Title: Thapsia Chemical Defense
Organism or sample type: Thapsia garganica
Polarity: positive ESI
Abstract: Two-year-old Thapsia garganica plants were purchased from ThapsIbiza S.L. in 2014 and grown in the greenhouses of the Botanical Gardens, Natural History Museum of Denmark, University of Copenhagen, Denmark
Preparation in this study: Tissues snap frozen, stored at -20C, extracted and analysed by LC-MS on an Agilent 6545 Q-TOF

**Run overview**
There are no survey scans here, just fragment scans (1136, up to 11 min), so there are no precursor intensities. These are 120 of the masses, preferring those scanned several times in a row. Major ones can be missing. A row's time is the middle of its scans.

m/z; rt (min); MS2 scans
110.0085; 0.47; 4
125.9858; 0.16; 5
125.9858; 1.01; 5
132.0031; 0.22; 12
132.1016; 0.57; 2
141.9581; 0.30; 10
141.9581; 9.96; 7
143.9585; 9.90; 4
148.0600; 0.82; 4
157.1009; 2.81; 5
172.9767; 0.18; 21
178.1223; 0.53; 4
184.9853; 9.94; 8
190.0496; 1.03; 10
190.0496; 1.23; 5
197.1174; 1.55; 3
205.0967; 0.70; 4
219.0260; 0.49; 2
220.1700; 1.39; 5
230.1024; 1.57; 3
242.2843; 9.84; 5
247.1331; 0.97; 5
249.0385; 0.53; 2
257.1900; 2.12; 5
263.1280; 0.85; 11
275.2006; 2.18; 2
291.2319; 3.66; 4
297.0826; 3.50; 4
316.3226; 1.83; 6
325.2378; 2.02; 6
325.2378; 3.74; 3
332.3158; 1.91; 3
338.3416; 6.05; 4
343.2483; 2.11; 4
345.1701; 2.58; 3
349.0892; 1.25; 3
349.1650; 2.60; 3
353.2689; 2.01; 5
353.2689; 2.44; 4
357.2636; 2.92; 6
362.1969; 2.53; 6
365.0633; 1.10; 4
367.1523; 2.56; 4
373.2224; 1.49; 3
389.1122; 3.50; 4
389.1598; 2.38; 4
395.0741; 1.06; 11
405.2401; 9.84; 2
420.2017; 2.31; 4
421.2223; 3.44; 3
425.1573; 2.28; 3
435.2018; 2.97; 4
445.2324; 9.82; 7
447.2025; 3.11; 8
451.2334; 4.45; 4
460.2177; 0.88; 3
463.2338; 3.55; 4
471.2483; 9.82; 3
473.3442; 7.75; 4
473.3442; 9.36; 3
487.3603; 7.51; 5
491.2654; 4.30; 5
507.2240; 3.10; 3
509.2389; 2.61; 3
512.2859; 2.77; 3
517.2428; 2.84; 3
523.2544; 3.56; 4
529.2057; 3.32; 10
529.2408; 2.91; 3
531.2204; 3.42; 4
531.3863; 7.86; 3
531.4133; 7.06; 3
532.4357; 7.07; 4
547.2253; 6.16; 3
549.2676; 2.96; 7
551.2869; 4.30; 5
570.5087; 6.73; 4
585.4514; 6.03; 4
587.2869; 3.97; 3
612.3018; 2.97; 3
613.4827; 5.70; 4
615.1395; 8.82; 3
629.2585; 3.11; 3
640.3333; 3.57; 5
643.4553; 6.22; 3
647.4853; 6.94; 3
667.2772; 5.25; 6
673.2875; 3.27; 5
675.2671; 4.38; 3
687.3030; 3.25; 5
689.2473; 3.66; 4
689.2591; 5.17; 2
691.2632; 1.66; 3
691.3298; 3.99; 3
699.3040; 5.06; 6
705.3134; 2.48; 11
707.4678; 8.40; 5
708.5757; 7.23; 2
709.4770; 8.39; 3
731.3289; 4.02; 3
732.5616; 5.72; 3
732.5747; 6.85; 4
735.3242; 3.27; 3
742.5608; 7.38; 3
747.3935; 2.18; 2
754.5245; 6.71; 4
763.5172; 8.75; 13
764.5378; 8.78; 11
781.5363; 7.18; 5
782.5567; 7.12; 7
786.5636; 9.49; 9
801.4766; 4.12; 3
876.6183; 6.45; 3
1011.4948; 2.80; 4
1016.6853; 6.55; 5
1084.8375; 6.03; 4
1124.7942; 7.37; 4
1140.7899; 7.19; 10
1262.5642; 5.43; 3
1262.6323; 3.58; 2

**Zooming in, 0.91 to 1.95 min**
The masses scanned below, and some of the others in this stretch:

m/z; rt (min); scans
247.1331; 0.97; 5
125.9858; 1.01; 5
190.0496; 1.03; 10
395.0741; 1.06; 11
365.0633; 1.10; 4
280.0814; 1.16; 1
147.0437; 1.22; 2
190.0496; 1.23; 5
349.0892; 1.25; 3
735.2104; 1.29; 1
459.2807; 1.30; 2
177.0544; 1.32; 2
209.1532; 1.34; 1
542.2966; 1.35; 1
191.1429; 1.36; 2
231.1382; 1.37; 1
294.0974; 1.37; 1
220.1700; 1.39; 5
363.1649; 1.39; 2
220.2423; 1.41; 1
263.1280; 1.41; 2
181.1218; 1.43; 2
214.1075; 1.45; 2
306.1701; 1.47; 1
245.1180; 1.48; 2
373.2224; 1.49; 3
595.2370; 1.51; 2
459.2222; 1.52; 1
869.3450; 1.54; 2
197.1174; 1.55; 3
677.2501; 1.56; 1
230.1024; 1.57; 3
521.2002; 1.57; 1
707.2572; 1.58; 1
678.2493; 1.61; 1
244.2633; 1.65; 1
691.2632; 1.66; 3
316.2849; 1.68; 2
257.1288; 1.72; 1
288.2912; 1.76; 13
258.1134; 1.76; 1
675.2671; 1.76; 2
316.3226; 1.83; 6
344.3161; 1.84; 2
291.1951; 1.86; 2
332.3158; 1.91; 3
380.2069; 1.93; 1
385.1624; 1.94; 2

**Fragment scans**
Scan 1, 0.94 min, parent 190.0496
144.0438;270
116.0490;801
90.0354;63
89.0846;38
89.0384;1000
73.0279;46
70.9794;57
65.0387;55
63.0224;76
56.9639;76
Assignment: Kynurenic acid, C10H7NO3, [M+H]+, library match (level 2). SMILES OC(=O)c1cc(O)c2ccccc2n1.
Peak formulas, by exact mass:
- 63.0224 C5H3+
- 65.0387 C5H5+
- 89.0384 C7H5+
- 116.0490 C8H6N+ loss of C2H2O3
- 144.0438 C9H6NO+ loss of CH2O2

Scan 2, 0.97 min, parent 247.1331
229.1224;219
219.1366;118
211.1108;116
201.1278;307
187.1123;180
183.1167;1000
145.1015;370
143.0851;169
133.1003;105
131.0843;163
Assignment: Composition C15H19O3+; not identified further. (p = 1.00).
Peak formulas, by exact mass:
- 131.0843 C10H11+
- 133.1003 C10H13+
- 143.0851 C11H11+
- 145.1015 C11H13+
- 183.1167 C14H15+ loss of CH2O2 + H2O
- 187.1123 C13H15O+ loss of C2H4O2
- 201.1278 C14H17O+ loss of CH2O2
- 211.1108 C15H15O+ loss of 2 H2O
- 219.1366 C14H19O2+ loss of CO
- 229.1224 C15H17O2+ loss of H2O

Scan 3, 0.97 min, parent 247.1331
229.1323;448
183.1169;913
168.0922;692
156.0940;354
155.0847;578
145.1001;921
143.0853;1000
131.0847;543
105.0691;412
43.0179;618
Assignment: Composition C15H19O3+; not identified further. (p = 1.00).
Peak formulas, by exact mass:
- 43.0179 C2H3O+
- 105.0691 C8H9+
- 131.0847 C10H11+
- 143.0853 C11H11+
- 145.1001 C11H13+
- 155.0847 C12H11+ loss of C3H8O3
- 156.0940 C12H12+•
- 168.0922 C13H12+•
- 183.1169 C14H15+ loss of CH2O2 + H2O

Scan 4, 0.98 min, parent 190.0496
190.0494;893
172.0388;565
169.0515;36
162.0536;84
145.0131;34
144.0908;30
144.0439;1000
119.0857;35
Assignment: [M+H]+ of C10H7NO3, probably Kynurenic acid, O=C(O)c1cc(=O)c2ccccc2[nH]1. (p = 0.77).
Peak formulas, by exact mass:
- 144.0439 C9H6NO+ loss of CH2O2
- 162.0536 C9H8NO2+ loss of CO
- 172.0388 C10H6NO2+ loss of H2O
- 190.0494 precursor
Candidates for C10H7NO3 [M+H]+, with the chance of each:
- Kynurenic acid, O=C(O)c1cc(=O)c2ccccc2[nH]1, p=0.77
- 8-hydroxy-2-quinolinecarboxylic acid, O=C(O)c1ccc2cccc(O)c2n1, p=0.04
- something else, p=0.19

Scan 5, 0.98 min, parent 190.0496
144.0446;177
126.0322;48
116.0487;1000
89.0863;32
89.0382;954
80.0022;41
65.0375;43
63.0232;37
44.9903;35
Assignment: Level 2: Kynurenic acid | C10H7NO3 | [M+H]+ | O=C(O)c1cc(O)c2ccccc2n1 A positional isomer or stereoisomer could give the same spectrum.
Peak formulas, by exact mass:
- 63.0232 C5H3+
- 65.0375 C5H5+
- 89.0382 C7H5+
- 116.0487 C8H6N+ loss of C2H2O3
- 144.0446 C9H6NO+ loss of CH2O2

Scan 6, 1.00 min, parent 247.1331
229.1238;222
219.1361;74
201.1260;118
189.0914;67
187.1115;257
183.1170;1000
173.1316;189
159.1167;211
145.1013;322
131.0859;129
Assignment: Composition C15H19O3+; not identified further. (p = 1.00).
Peak formulas, by exact mass:
- 131.0859 C10H11+
- 145.1013 C11H13+
- 159.1167 C12H15+ loss of C3H4O3
- 173.1316 C13H17+ loss of C2H2O3
- 183.1170 C14H15+ loss of CH2O2 + H2O
- 187.1115 C13H15O+ loss of C2H4O2
- 189.0914 C12H13O2+ loss of C3H6O
- 201.1260 C14H17O+ loss of CH2O2
- 219.1361 C14H19O2+ loss of CO

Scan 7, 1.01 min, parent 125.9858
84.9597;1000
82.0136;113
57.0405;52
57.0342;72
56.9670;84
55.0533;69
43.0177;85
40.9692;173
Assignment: Reads as inorganic or metal-containing ion. (p = 0.80)

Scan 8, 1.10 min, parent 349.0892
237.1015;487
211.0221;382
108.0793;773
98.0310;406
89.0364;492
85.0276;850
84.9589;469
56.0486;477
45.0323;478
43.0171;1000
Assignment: Small ions: 85.0276 C4H5O2+, 56.0486 C3H6N+, 45.0323 C2H5O+, 43.0171 C2H3O+.

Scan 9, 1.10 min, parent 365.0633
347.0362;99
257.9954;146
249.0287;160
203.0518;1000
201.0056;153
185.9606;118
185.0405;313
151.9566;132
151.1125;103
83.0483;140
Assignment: Best ion formula, uncertain: C15H18KO8+. Another ion of the same compound would help confirm this.

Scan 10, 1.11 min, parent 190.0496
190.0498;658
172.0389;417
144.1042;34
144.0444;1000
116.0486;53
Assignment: Composition C10H8NO3+; not identified further. (p = 1.00).
Peak formulas, by exact mass:
- 116.0486 C8H6N+ loss of C2H2O3
- 144.0444 C9H6NO+ loss of CH2O2
- 172.0389 C10H6NO2+ loss of H2O
- 190.0498 precursor

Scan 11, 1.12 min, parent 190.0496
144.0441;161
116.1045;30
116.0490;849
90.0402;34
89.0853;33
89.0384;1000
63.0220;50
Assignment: [M+H]+, C10H7NO3, O=C(O)c1cc(O)c2ccccc2n1, Kynurenic acid [level 2].
Peak formulas, by exact mass:
- 63.0220 C5H3+
- 89.0384 C7H5+
- 116.0490 C8H6N+ loss of C2H2O3
- 144.0441 C9H6NO+ loss of CH2O2

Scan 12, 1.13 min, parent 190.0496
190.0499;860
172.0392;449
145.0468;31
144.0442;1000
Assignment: Composition C10H8NO3+; not identified further. (p = 1.00).
Peak formulas, by exact mass:
- 144.0442 C9H6NO+ loss of CH2O2
- 172.0392 C10H6NO2+ loss of H2O
- 190.0499 precursor

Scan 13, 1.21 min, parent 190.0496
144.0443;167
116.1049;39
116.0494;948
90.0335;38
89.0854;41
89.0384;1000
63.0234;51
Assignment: Kynurenic acid, C10H7NO3, [M+H]+, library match (level 2). SMILES O=C(O)c1cc(O)c2ccccc2n1.
Peak formulas, by exact mass:
- 63.0234 C5H3+
- 89.0384 C7H5+
- 90.0335 C6H4N+
- 116.0494 C8H6N+ loss of C2H2O3
- 144.0443 C9H6NO+ loss of CH2O2

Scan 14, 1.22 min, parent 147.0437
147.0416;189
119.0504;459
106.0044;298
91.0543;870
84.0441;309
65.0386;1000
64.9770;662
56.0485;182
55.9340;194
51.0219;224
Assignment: Composition C9H7O2+; not identified further. A better scan would help confirm this. (p = 0.98).
Peak formulas, by exact mass:
- 51.0219 C4H3+ loss of C5H4O2
- 65.0386 C5H5+ loss of C4H2O2
- 91.0543 C7H7+ loss of C2O2

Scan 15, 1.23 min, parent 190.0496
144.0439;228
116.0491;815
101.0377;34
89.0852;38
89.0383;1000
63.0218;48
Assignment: Neutral formula C10H7NO3 ([M+H]+); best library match Kynurenic acid, SMILES O=C(O)c1cc(O)c2ccccc2n1.
Peak formulas, by exact mass:
- 63.0218 C5H3+
- 89.0383 C7H5+
- 101.0377 C8H5+ loss of C2H3NO3
- 116.0491 C8H6N+ loss of C2H2O3
- 144.0439 C9H6NO+ loss of CH2O2

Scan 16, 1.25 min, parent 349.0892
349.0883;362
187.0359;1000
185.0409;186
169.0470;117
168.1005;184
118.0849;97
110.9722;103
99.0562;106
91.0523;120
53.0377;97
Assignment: C15H18NaO8+; most likely C15H18O8 as [M+Na]+. No structure assigned. (p = 0.90).
Peak formulas, by exact mass:
- 53.0377 C4H5+
- 169.0470 C6H10NaO4+
- 185.0409 C6H10NaO5+
- 187.0359 C9H8NaO3+
- 349.0883 precursor
Candidates for C15H18O8 [M+Na]+, with the chance of each:
- O=C(O)C=Cc1ccccc1OC1OC(CO)C(O)C(O)C1O, p=0.14
- Coumaroyl Hexoside, O=C(C=Cc1ccc(O)cc1)OC1OC(CO)C(O)C(O)C1O, p=0.04
- something else, p=0.82

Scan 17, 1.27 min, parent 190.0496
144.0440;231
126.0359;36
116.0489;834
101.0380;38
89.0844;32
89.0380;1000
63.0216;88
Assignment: Level 2: Kynurenic acid | C10H7NO3 | [M+H]+ | c1(O)cc(C(=O)O)nc2ccccc12.
Peak formulas, by exact mass:
- 63.0216 C5H3+
- 89.0380 C7H5+
- 101.0380 C8H5+ loss of C2H3NO3
- 116.0489 C8H6N+ loss of C2H2O3
- 144.0440 C9H6NO+ loss of CH2O2

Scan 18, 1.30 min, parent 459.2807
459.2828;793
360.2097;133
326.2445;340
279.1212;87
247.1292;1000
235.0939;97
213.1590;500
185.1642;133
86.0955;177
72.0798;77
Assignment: Best ion formula, uncertain: C21H39N4O7+. (p = 0.83).
Peak formulas, by exact mass:
- 72.0798 C4H10N+
- 86.0955 C5H12N+
- 185.1642 C10H21N2O+
- 213.1590 C11H21N2O2+
- 247.1292 C10H19N2O5+
- 360.2097 C16H30N3O6+ loss of C5H9NO
- 459.2828 precursor

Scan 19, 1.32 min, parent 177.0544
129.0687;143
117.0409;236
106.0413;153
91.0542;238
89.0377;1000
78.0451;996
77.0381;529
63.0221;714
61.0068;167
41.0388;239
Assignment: Composition C10H9O3+; not identified further. (p = 1.00).
Peak formulas, by exact mass:
- 41.0388 C3H5+
- 63.0221 C5H3+
- 77.0381 C6H5+
- 78.0451 C6H6+•
- 89.0377 C7H5+ loss of C3H4O3
- 91.0542 C7H7+ loss of C3H2O3
- 106.0413 C7H6O+•

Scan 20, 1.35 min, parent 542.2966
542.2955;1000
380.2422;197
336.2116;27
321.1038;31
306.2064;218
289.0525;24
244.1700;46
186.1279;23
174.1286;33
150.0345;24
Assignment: Precursor loses C6H10O5 to 380.2422.

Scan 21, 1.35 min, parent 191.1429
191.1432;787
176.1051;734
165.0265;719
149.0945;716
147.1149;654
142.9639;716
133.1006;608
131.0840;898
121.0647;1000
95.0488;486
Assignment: C13H19O+; most likely C13H18O as [M+H]+. No structure assigned. (p = 0.88).
Peak formulas, by exact mass:
- 95.0488 C6H7O+ loss of C7H12
- 121.0647 C8H9O+ loss of C5H10
- 131.0840 C10H11+ loss of C3H8O
- 133.1006 C10H13+ loss of C3H6O
- 149.0945 C10H13O+ loss of C3H6
- 191.1432 precursor
Candidates for C13H18O [M+H]+, with the chance of each:
- 4-[(E)-but-2-enylidene]-3,5,5-trimethylcyclohex-2-en-1-one, CC=CC=C1C(C)=CC(=O)CC1(C)C, p=0.33
- C=C(C)C1CC(=O)C2(C)C=CCC2C1, p=0.09
- something else, p=0.58

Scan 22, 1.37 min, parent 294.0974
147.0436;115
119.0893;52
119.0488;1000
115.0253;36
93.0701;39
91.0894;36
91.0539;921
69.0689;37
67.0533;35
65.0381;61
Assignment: Best ion formula, uncertain: C14H16NO6+. (p = 0.88).
Peak formulas, by exact mass:
- 65.0381 C5H5+
- 91.0539 C7H7+
- 119.0488 C8H7O+
- 147.0436 C9H7O2+

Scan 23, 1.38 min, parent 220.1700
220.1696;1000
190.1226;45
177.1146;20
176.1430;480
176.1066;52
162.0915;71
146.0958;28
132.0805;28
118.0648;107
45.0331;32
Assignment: C14H22NO+; most likely C14H21NO as [M+H]+. No structure assigned. (p = 0.98).
Peak formulas, by exact mass:
- 45.0331 C2H5O+
- 118.0648 C8H8N+
- 132.0805 C9H10N+ loss of C5H12O
- 146.0958 C10H12N+ loss of C4H10O
- 162.0915 C10H12NO+ loss of C4H10
- 176.1066 C11H14NO+ loss of C3H8
- 176.1430 C12H18N+ loss of C2H4O
- 190.1226 C12H16NO+ loss of C2H6
- 220.1696 precursor
Candidates for C14H21NO [M+H]+, with the chance of each:
- 4-(4-butylphenyl)morpholine, CCCCc1ccc(N2CCOCC2)cc1, p=0.14
- 4-[4-(2-methylpropyl)phenyl]morpholine, CC(C)Cc1ccc(N2CCOCC2)cc1, p=0.05
- 4-[3-(2-methylpropyl)phenyl]morpholine, CC(C)Cc1cccc(N2CCOCC2)c1, p=0.04
- something else, p=0.77

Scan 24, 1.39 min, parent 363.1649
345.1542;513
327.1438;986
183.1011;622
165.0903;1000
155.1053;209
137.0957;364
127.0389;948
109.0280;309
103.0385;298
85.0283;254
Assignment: Composition C16H27O9+; not identified further. (p = 0.95).
Peak formulas, by exact mass:
- 85.0283 C4H5O2+
- 103.0385 C4H7O3+
- 109.0280 C6H5O2+
- 127.0389 C6H7O3+
- 137.0957 C9H13O+
- 155.1053 C9H15O2+
- 165.0903 C10H13O2+
- 183.1011 C10H15O3+
- 327.1438 C16H23O7+ loss of 2 H2O
- 345.1542 C16H25O8+ loss of H2O

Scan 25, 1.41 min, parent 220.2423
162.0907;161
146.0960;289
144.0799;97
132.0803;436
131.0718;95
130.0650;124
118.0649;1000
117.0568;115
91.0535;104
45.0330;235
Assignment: Unassigned.

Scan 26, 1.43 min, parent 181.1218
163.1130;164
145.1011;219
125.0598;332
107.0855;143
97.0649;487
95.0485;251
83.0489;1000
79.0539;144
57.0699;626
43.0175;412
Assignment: Composition C11H17O2+; not identified further. (p = 0.99).
Peak formulas, by exact mass:
- 43.0175 C2H3O+
- 57.0699 C4H9+
- 79.0539 C6H7+
- 83.0489 C5H7O+ loss of C6H10O
- 95.0485 C6H7O+ loss of C5H10O
- 97.0649 C6H9O+ loss of C5H8O
- 107.0855 C8H11+ loss of C3H6O2
- 125.0598 C7H9O2+ loss of C4H8
- 145.1011 C11H13+ loss of 2 H2O

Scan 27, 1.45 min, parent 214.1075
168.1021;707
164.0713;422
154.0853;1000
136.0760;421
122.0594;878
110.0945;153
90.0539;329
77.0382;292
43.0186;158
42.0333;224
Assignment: C10H16NO4+; most likely C10H15NO4 as [M+H]+. No structure assigned. (p = 0.95).
Peak formulas, by exact mass:
- 42.0333 C2H4N+
- 43.0186 C2H3O+
- 77.0382 C6H5+
- 90.0539 C3H8NO2+
- 122.0594 C7H8NO+ loss of C3H8O3
- 136.0760 C8H10NO+ loss of C2H6O3
- 154.0853 C8H12NO2+ loss of C2H4O2
- 164.0713 C9H10NO2+
- 168.1021 C9H14NO2+ loss of CH2O2

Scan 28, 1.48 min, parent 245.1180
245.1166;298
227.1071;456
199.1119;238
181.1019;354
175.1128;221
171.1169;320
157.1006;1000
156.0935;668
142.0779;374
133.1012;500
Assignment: Composition C15H17O3+; not identified further. (p = 1.00).
Peak formulas, by exact mass:
- 133.1012 C10H13+
- 142.0779 C11H10+•
- 156.0935 C12H12+•
- 157.1006 C12H13+ loss of C3H4O3
- 171.1169 C13H15+ loss of C2H2O3
- 181.1019 C14H13+ loss of CH2O2 + H2O
- 199.1119 C14H15O+ loss of CH2O2
- 227.1071 C15H15O2+ loss of H2O
- 245.1166 precursor

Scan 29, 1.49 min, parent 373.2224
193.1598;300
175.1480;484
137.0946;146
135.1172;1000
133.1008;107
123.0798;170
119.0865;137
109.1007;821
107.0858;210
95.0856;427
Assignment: C19H33O7+; most likely C19H32O7 as [M+H]+. No structure assigned. (p = 0.92). Class: Fatty Acyls.
Peak formulas, by exact mass:
- 95.0856 C7H11+
- 107.0858 C8H11+
- 109.1007 C8H13+
- 123.0798 C8H11O+
- 133.1008 C10H13+
- 135.1172 C10H15+
- 137.0946 C9H13O+
- 175.1480 C13H19+
Candidates for C19H32O7 [M+H]+, with the chance of each:
- CC1=CC(=O)CC(C)(C)C1CCC(C)OC1OC(CO)C(O)C(O)C1O, p=0.12
- something else, p=0.88

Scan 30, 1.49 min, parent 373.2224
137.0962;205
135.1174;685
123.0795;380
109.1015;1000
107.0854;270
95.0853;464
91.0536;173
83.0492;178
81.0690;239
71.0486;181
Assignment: C19H33O7+; most likely C19H32O7 as [M+H]+. No structure assigned. (p = 0.92).
Peak formulas, by exact mass:
- 71.0486 C4H7O+
- 81.0690 C6H9+
- 83.0492 C5H7O+
- 91.0536 C7H7+
- 95.0853 C7H11+
- 107.0854 C8H11+
- 109.1015 C8H13+
- 123.0795 C8H11O+
- 135.1174 C10H15+
- 137.0962 C9H13O+

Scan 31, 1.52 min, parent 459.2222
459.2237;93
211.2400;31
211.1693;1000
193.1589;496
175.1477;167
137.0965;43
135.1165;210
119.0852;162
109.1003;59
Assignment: Tentatively CC1=CC(=O)CC(C)(C)C1CCC(C)OC1OC(COC(=O)CC(=O)O)C(O)C(O)C1O or a related isomer (C22H34O10, [M+H]+). (p = 0.68). Class: Fatty Acyls.
Peak formulas, by exact mass:
- 109.1003 C8H13+
- 119.0852 C9H11+
- 135.1165 C10H15+
- 137.0965 C9H13O+
- 175.1477 C13H19+
- 193.1589 C13H21O+
- 211.1693 C13H23O2+
- 459.2237 precursor

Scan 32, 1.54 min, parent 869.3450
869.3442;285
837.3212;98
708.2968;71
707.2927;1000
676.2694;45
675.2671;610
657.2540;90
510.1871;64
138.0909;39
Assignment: C42H53N4O16+; most likely C42H52N4O16 as [M+H]+. No structure assigned. (p = 0.88).
Peak formulas, by exact mass:
- 837.3212 C41H49N4O15+ loss of CH4O
- 869.3442 precursor

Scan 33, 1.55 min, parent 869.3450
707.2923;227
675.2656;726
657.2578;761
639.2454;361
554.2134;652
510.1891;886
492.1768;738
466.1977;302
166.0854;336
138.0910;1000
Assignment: C42H53N4O16+; most likely C42H52N4O16 as [M+H]+. No structure assigned. (p = 0.91). Class: Tetrapyrroles and derivatives.
Peak formulas, by exact mass:
- 138.0910 C8H12NO+
- 166.0854 C9H12NO2+

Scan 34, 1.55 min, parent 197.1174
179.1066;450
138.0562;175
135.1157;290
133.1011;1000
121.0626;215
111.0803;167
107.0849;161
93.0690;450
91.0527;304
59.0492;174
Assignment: Precursor loses H2O to 179.1066, CH2O2 + H2O to 133.1011. Candidate ion formulas, none certain: C11H17O3+, score 0.88. Assuming C11H17O3+: assigned ions: 179.1066 C11H15O2+, 135.1157 C10H15+, 133.1011 C10H13+, 111.0803 C7H11O+, 107.0849 C8H11+, 93.0690 C7H9+, 59.0492 C3H7O+.

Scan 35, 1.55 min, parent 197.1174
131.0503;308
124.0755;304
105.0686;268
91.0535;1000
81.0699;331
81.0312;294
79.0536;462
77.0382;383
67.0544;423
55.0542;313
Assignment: C11H17O3+; most likely C11H16O3 as [M+H]+. No structure assigned. (p = 1.00).
Peak formulas, by exact mass:
- 55.0542 C4H7+
- 67.0544 C5H7+
- 77.0382 C6H5+
- 79.0536 C6H7+
- 81.0699 C6H9+
- 91.0535 C7H7+
- 105.0686 C8H9+ loss of C3H8O3
Candidates for C11H16O3 [M+H]+, with the chance of each:
- Loliolide, CC1(C)CC(O)CC2(C)OC(=O)C=C12, p=0.46
- something else, p=0.54

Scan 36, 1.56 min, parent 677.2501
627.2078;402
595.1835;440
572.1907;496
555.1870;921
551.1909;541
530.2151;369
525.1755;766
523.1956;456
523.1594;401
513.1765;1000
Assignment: Candidate ion formulas, none certain: C30H47O13P2+, score 0.19.

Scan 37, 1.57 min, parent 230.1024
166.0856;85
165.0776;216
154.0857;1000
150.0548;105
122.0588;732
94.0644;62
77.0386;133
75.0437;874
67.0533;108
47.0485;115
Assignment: Best ion formula, uncertain: C10H16NO5+. (p = 0.51).
Peak formulas, by exact mass:
- 47.0485 C2H7O+
- 67.0533 C5H7+
- 75.0437 C3H7O2+
- 77.0386 C6H5+
- 94.0644 C6H8N+
- 122.0588 C7H8NO+
- 150.0548 C8H8NO2+
- 154.0857 C8H12NO2+ loss of C2H4O3
- 165.0776 C9H11NO2+•
- 166.0856 C9H12NO2+ loss of CH2O2 + H2O

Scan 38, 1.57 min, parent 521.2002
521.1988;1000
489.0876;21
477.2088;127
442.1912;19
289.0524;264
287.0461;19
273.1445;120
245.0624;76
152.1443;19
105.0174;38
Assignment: Best ion formula, uncertain: C24H34NaO11+. (p = 0.59).
Peak formulas, by exact mass:
- 105.0174 C3H5O4+
- 245.0624 C8H14NaO7+
- 273.1445 C15H22NaO3+
- 477.2088 C23H34NaO9+ loss of CO2
- 521.1988 precursor

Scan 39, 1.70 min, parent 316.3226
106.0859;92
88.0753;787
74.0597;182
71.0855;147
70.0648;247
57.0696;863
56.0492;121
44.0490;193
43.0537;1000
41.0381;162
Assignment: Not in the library, but it fragments like 2,2'-(Tetradecylimino)diethanol (CCCCCCCCCCCCCCN(CCO)CCO) offset by +14.0157 = +CH2. Likely C19H41NO2, observed as [M+H]+. Probably one more CH2 (methylated form or homolog); the site is not known.
Peak formulas, by exact mass:
- 41.0381 C3H5+
- 43.0537 C3H7+
- 44.0490 C2H6N+
- 56.0492 C3H6N+
- 57.0696 C4H9+
- 70.0648 C4H8N+
- 71.0855 C5H11+
- 74.0597 C3H8NO+
- 88.0753 C4H10NO+
- 106.0859 C4H12NO2+

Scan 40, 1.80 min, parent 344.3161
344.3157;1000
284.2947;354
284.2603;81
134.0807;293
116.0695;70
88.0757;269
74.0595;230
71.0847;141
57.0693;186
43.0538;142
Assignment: C20H42NO3+; most likely C20H41NO3 as [M+H]+. No structure assigned. (p = 0.87).
Peak formulas, by exact mass:
- 43.0538 C3H7+
- 57.0693 C4H9+
- 71.0847 C5H11+
- 74.0595 C3H8NO+
- 88.0757 C4H10NO+
- 116.0695 C5H10NO2+
- 134.0807 C5H12NO3+
- 284.2947 C18H38NO+ loss of C2H4O2
- 344.3157 precursor

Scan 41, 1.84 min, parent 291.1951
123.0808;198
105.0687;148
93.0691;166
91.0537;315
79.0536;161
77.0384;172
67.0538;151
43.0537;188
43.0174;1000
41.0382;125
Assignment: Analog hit: Testosterone propionate | CCC(=O)OC1CCC2C3CC=C4CC(=O)CCC4(C)C3CCC12C | [M+H]+ | delta -54.0470 | -C4H6. So [M+H]+ of C18H26O3. The formula is firmer than the structure.
Peak formulas, by exact mass:
- 41.0382 C3H5+
- 43.0174 C2H3O+
- 67.0538 C5H7+
- 77.0384 C6H5+
- 79.0536 C6H7+
- 91.0537 C7H7+
- 93.0691 C7H9+
- 105.0687 C8H9+
- 123.0808 C8H11O+

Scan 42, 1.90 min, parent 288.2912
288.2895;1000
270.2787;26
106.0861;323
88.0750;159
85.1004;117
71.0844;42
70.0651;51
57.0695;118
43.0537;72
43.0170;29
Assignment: Composition C17H38NO2+; not identified further. (p = 1.00).
Peak formulas, by exact mass:
- 43.0170 C2H3O+
- 43.0537 C3H7+
- 57.0695 C4H9+
- 71.0844 C5H11+
- 85.1004 C6H13+
- 270.2787 C17H36NO+ loss of H2O
- 288.2895 precursor

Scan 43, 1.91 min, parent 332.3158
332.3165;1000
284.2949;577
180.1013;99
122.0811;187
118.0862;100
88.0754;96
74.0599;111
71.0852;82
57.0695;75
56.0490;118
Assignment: Composition C19H42NO3+; not identified further. (p = 0.97).
Peak formulas, by exact mass:
- 56.0490 C3H6N+
- 57.0695 C4H9+
- 71.0852 C5H11+
- 74.0599 C3H8NO+
- 88.0754 C4H10NO+
- 118.0862 C5H12NO2+
- 122.0811 C4H12NO3+
- 284.2949 C18H38NO+ loss of CH4O2
- 332.3165 precursor
Candidates for C19H42NO3 [M]+, with the chance of each:
- CCCCCCCCCCCCCCC[N+](O)(CCO)CCO (in silico), p=0.14
- something else, p=0.86

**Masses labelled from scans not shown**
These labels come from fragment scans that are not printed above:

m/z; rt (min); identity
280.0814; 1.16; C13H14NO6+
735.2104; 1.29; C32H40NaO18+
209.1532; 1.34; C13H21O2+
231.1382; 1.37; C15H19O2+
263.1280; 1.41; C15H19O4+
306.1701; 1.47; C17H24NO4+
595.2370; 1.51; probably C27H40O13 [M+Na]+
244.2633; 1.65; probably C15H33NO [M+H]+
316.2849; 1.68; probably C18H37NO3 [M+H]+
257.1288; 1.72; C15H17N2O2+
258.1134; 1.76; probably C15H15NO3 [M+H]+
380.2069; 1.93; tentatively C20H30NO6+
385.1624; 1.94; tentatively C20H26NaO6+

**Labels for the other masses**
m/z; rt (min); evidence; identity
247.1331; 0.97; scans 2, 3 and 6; C15H19O3+
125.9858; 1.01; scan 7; probably an inorganic or metal-containing ion
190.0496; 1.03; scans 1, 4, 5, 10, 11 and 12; putatively Kynurenic acid, C10H7NO3 [M+H]+
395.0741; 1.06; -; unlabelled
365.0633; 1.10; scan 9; tentatively C15H18KO8+
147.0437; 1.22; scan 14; probably C9H7O2+
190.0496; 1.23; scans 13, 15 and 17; putatively Kynurenic acid, C10H7NO3 [M+H]+
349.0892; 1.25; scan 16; probably C15H18O8 [M+Na]+
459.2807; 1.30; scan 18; tentatively C21H39N4O7+
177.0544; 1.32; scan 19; C10H9O3+
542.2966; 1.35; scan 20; unlabelled
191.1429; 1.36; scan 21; probably C13H18O [M+H]+
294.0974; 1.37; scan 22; tentatively C14H16NO6+
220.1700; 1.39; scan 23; probably C14H21NO [M+H]+
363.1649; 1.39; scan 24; C16H27O9+
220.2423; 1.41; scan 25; unlabelled
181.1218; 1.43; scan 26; C11H17O2+
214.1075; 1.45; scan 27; probably C10H15NO4 [M+H]+
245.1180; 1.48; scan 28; C15H17O3+
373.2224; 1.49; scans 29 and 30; probably C19H32O7 [M+H]+
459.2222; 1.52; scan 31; tentatively CC1=CC(=O)CC(C)(C)C1CCC(C)OC1OC(COC(=O)CC(=O)O)C(O)C(O)C1O or an isomer, C22H34O10 [M+H]+
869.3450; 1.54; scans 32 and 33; probably C42H52N4O16 [M+H]+
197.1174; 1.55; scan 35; probably C11H16O3 [M+H]+
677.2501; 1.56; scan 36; unlabelled
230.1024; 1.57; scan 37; tentatively C10H16NO5+
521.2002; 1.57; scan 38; tentatively C24H34NaO11+
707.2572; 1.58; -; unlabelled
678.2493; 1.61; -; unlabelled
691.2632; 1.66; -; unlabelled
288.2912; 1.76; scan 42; C17H38NO2+
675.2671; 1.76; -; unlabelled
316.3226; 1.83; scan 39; probably C19H41NO2 [M+H]+
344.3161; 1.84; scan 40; probably C20H41NO3 [M+H]+
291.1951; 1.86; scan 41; probably C18H26O3 [M+H]+
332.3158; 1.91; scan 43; C19H42NO3+